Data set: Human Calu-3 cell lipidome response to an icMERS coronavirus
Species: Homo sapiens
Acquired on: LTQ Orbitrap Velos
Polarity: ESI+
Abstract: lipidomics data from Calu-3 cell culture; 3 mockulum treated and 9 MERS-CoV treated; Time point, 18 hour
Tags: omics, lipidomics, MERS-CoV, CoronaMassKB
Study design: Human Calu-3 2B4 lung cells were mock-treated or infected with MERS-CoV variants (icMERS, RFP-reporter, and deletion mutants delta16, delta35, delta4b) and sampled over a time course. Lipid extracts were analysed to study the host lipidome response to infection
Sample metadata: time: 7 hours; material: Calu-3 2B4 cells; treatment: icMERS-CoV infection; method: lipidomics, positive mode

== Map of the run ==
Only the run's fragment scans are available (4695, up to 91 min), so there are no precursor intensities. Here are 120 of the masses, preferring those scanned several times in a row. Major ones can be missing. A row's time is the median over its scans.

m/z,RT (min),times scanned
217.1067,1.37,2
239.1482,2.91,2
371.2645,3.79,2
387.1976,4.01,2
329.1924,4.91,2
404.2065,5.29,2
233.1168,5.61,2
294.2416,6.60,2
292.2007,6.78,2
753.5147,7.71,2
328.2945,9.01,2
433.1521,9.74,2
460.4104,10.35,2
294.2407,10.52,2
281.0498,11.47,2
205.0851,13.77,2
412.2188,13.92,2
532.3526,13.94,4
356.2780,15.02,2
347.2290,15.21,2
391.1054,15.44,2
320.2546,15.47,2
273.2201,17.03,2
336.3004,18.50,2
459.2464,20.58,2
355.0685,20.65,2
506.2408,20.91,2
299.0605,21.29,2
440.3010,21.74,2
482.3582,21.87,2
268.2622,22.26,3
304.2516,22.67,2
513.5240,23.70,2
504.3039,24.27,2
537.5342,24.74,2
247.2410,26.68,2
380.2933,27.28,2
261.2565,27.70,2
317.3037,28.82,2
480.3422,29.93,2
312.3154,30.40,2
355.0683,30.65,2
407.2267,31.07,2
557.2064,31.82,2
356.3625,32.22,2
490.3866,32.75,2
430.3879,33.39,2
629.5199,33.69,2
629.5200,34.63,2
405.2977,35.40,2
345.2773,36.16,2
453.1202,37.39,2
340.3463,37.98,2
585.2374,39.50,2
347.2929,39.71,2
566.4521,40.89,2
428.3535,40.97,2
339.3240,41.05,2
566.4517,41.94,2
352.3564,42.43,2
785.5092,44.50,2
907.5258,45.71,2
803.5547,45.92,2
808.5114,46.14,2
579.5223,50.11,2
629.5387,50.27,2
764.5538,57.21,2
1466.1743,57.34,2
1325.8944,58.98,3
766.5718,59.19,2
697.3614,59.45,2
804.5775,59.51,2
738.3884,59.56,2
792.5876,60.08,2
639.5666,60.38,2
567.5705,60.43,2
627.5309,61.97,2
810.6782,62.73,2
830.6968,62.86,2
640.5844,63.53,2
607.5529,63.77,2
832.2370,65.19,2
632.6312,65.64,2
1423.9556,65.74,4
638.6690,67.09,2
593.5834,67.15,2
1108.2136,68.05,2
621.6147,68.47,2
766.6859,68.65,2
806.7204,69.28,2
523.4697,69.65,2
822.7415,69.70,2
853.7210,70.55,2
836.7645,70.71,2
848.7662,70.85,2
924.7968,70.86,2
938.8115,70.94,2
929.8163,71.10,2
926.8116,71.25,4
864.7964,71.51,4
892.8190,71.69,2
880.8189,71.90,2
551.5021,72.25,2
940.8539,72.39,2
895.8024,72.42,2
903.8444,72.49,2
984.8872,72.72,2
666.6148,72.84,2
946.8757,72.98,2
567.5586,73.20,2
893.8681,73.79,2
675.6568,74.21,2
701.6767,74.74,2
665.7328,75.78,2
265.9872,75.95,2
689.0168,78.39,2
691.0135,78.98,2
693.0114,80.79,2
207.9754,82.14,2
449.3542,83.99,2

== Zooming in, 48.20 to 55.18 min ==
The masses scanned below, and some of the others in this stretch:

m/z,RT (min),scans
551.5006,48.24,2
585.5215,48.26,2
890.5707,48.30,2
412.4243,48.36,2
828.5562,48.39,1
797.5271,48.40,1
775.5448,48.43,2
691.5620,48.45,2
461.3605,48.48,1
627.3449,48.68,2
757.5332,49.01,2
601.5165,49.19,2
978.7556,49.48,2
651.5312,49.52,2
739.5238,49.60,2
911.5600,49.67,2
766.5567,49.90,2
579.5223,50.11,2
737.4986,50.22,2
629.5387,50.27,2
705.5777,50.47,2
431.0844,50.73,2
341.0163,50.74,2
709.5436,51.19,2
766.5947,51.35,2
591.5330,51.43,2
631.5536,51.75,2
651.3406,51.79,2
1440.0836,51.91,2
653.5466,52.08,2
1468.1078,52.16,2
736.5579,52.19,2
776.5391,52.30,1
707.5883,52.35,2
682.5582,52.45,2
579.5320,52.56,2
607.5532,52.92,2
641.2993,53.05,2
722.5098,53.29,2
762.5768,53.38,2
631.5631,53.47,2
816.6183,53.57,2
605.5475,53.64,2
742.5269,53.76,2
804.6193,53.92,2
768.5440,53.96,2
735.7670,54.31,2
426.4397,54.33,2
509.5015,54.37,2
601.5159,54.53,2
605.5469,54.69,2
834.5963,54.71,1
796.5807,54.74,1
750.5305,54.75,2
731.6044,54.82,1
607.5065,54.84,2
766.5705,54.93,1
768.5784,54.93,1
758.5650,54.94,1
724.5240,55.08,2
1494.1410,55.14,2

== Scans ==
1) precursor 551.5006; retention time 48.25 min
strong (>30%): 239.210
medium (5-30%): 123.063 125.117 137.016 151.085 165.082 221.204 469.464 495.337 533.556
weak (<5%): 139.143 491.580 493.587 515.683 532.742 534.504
Ion formula C35H67O4+; adduct and structure open. This scan alone may not settle the call.

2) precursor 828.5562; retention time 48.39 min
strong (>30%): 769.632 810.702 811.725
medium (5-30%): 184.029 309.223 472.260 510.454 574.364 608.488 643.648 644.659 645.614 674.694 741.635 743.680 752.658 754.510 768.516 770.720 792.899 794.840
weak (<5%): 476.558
Tentative composition C41H83NO13P+. Another ion of the same compound would help confirm this. Much of the strong signal is not assigned to this ion.

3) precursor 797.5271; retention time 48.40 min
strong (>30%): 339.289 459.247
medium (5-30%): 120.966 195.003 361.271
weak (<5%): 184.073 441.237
Tentative composition C42H79NaO10P+.
Peak formulas, by exact mass:
- 195.003 C3H9NaO6P+
- 339.289 C21H39O3+
- 361.271 C21H38NaO3+
- 459.247 C21H41NaO7P+

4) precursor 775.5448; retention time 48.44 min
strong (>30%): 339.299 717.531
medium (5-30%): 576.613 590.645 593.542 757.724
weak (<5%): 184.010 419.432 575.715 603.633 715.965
Tentative composition C42H80O10P+. This scan alone may not settle the call. Much of the strong signal is not assigned to this ion.

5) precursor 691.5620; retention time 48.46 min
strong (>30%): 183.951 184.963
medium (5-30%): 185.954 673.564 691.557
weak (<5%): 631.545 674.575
Likely inorganic or metal-containing ion.

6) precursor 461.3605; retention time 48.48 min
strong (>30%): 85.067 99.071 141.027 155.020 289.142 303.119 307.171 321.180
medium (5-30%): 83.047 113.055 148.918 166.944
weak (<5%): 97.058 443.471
Tentative composition C29H49O4+. This scan alone may not settle the call. Much of the strong signal is not assigned to this ion.

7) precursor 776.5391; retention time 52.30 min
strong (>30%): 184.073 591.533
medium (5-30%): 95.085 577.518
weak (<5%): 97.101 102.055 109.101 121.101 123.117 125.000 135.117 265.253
[M+H]+ of PS 35:1, C41H78NO10P (rule-based lipid annotation).
Peak formulas, by exact mass:
- 95.085 C7H11+
- 577.518 C37H69O4+
- 591.533 C38H71O4+

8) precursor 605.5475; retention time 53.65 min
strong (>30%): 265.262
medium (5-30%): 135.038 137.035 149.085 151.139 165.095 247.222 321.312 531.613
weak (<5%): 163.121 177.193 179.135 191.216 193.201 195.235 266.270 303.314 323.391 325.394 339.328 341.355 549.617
Ion formula C39H73O4+; adduct and structure open. This scan alone may not settle the call.

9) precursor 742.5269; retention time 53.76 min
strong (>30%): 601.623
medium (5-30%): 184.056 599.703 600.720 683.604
Tentative composition C41H75NO8P+. What was isolated is the M+2 isotope of that ion.

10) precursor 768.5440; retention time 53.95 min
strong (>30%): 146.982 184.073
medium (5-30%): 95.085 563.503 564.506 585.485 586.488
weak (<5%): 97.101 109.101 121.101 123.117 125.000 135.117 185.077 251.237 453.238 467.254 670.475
C41H80NNaO8P+; most likely C41H80NO8P as [M+Na]+. No structure assigned.
Peak formulas, by exact mass:
- 95.085 C7H11+
- 109.101 C8H13+
- 146.982 C2H5NaO4P+

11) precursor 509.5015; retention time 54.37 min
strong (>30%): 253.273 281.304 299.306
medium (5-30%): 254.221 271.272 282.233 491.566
Ion formula C32H65N2O2+; adduct and structure open. This scan alone may not settle the call. Much of the strong signal is not assigned to this ion.

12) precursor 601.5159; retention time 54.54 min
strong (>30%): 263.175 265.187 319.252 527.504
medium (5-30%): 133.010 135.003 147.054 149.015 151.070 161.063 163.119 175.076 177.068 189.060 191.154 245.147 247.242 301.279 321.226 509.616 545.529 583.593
Tentative composition C39H69O4+.

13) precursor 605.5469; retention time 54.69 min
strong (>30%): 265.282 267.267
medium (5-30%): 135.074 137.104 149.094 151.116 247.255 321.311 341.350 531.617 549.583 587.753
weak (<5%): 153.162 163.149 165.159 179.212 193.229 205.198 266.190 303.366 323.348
Ion formula C39H73O4+; adduct and structure open. This scan alone may not settle the call.

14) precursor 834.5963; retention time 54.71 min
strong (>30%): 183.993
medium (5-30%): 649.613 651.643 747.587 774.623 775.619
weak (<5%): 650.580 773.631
Tentative composition C48H85NO8P+. This scan alone may not settle the call.

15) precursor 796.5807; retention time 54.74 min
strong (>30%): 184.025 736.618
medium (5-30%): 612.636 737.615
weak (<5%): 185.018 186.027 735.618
Tentative composition C45H83NO8P+. This scan alone may not settle the call.

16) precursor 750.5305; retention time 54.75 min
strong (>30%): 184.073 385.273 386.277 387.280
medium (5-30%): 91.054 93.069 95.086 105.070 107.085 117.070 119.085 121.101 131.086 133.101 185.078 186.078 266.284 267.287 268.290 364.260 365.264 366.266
Small ions: 133.101 C10H13+, 131.086 C10H11+, 121.101 C9H13+, 119.085 C9H11+, 117.070 C9H9+, 107.085 C8H11+, 105.070 C8H9+, 95.086 C7H11+, 93.069 C7H9+, 91.054 C7H7+. No formula scored well. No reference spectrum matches.

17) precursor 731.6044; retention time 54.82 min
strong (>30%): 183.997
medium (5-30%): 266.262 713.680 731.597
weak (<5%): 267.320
Tentative composition C41H84N2O6P+. This scan alone may not settle the call. Much of the strong signal is not assigned to this ion.

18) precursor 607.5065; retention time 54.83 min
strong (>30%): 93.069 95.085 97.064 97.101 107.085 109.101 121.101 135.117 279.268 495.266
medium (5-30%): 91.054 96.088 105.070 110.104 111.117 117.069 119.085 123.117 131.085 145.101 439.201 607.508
Tentative composition C41H67O3+.
Peak formulas, by exact mass:
- 91.054 C7H7+
- 93.069 C7H9+
- 95.085 C7H11+
- 97.064 C6H9O+
- 97.101 C7H13+
- 105.070 C8H9+
- 107.085 C8H11+
- 109.101 C8H13+
- 111.117 C8H15+
- 117.069 C9H9+
- 119.085 C9H11+
- 121.101 C9H13+
- 123.117 C9H15+
- 131.085 C10H11+
- 135.117 C10H15+
- 145.101 C11H13+
- 279.268 C19H35O+
- 607.508 C41H67O3+ precursor

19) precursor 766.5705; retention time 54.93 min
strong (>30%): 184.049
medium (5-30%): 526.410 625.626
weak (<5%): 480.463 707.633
Tentatively the lipid PC 36:3 (C44H82NO8P, [M+H-H2O]+). This scan alone may not settle the call.

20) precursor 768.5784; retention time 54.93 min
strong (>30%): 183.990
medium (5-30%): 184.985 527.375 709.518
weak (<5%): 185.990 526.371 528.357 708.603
Tentative composition C44H81NO7P+. What was isolated is the M+2 isotope of that ion.

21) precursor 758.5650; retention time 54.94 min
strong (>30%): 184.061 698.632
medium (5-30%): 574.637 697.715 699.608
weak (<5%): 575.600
Likely the lipid PC 34:2 (C42H80NO8P, [M+H]+).
Peak formulas, by exact mass:
- 184.061 C8H10NO4+

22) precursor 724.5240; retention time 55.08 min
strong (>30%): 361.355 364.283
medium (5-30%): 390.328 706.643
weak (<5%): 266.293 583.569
Tentative composition C41H75NO7P+. Class: Glycerophospholipids. This scan alone may not settle the call.
Peak formulas, by exact mass:
- 364.283 C22H38NO3+

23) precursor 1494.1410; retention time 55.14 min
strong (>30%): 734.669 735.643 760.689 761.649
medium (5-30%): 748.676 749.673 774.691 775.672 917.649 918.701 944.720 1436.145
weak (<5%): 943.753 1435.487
Tentative composition C80H164N2NaO16P2+. Another ion of the same compound would help confirm this. Much of the strong signal is not assigned to this ion.

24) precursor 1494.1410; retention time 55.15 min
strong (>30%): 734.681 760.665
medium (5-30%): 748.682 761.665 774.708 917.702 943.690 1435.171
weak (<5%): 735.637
Tentative composition C80H164N2NaO16P2+. Another ion of the same compound would help confirm this. Much of the strong signal is not assigned to this ion.

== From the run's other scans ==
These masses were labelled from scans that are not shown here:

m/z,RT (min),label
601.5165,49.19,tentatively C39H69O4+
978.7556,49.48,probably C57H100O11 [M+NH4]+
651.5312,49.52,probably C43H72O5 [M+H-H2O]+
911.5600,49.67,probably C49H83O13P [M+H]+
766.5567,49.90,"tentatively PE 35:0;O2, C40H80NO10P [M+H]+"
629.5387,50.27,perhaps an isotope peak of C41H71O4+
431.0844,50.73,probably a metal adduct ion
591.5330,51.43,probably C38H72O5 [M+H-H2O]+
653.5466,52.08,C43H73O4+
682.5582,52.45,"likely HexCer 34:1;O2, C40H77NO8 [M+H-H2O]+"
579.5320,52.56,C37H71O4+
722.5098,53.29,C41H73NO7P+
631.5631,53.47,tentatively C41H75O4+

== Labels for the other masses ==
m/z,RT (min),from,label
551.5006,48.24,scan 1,probably C35H67O4+
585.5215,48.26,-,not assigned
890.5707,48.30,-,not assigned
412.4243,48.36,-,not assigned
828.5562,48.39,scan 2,tentatively C41H83NO13P+ (the spectrum may be mixed)
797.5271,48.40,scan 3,tentatively C42H79NaO10P+
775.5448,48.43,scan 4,tentatively C42H80O10P+ (the spectrum may be mixed)
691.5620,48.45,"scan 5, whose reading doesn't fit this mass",not assigned
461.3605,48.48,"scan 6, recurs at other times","tentatively C29H49O4+ (the spectrum may be mixed) (perhaps background, or a peak's tail)"
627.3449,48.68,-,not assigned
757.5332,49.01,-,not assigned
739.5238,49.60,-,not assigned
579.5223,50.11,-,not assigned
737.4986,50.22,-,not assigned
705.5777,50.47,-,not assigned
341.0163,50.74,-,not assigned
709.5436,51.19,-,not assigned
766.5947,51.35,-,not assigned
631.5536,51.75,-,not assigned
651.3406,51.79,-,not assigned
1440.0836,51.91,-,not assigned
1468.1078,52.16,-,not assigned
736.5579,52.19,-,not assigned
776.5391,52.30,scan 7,"PS 35:1, C41H78NO10P [M+H]+"
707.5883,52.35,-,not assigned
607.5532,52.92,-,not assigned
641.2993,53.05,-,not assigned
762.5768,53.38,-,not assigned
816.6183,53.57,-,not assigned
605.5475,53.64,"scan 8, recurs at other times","probably C39H73O4+ (perhaps background, or a peak's tail)"
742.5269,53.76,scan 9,perhaps an isotope peak of C41H75NO8P+
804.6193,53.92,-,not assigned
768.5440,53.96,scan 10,probably C41H80NO8P [M+Na]+
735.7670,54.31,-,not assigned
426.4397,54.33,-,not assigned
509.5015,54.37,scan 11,probably C32H65N2O2+ (the spectrum may be mixed)
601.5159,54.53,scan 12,tentatively C39H69O4+
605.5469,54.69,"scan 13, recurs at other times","probably C39H73O4+ (perhaps background, or a peak's tail)"
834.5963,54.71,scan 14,tentatively C48H85NO8P+
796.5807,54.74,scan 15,tentatively C45H83NO8P+
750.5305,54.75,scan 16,not assigned
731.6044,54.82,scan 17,tentatively C41H84N2O6P+ (the spectrum may be mixed)
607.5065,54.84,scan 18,tentatively C41H67O3+
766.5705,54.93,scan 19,"tentatively PC 36:3, C44H82NO8P [M+H-H2O]+"
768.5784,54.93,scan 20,perhaps an isotope peak of C44H81NO7P+
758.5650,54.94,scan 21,"likely PC 34:2, C42H80NO8P [M+H]+"
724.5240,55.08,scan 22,tentatively C41H75NO7P+
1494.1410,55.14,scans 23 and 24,tentatively C80H164N2NaO16P2+ (the spectrum may be mixed)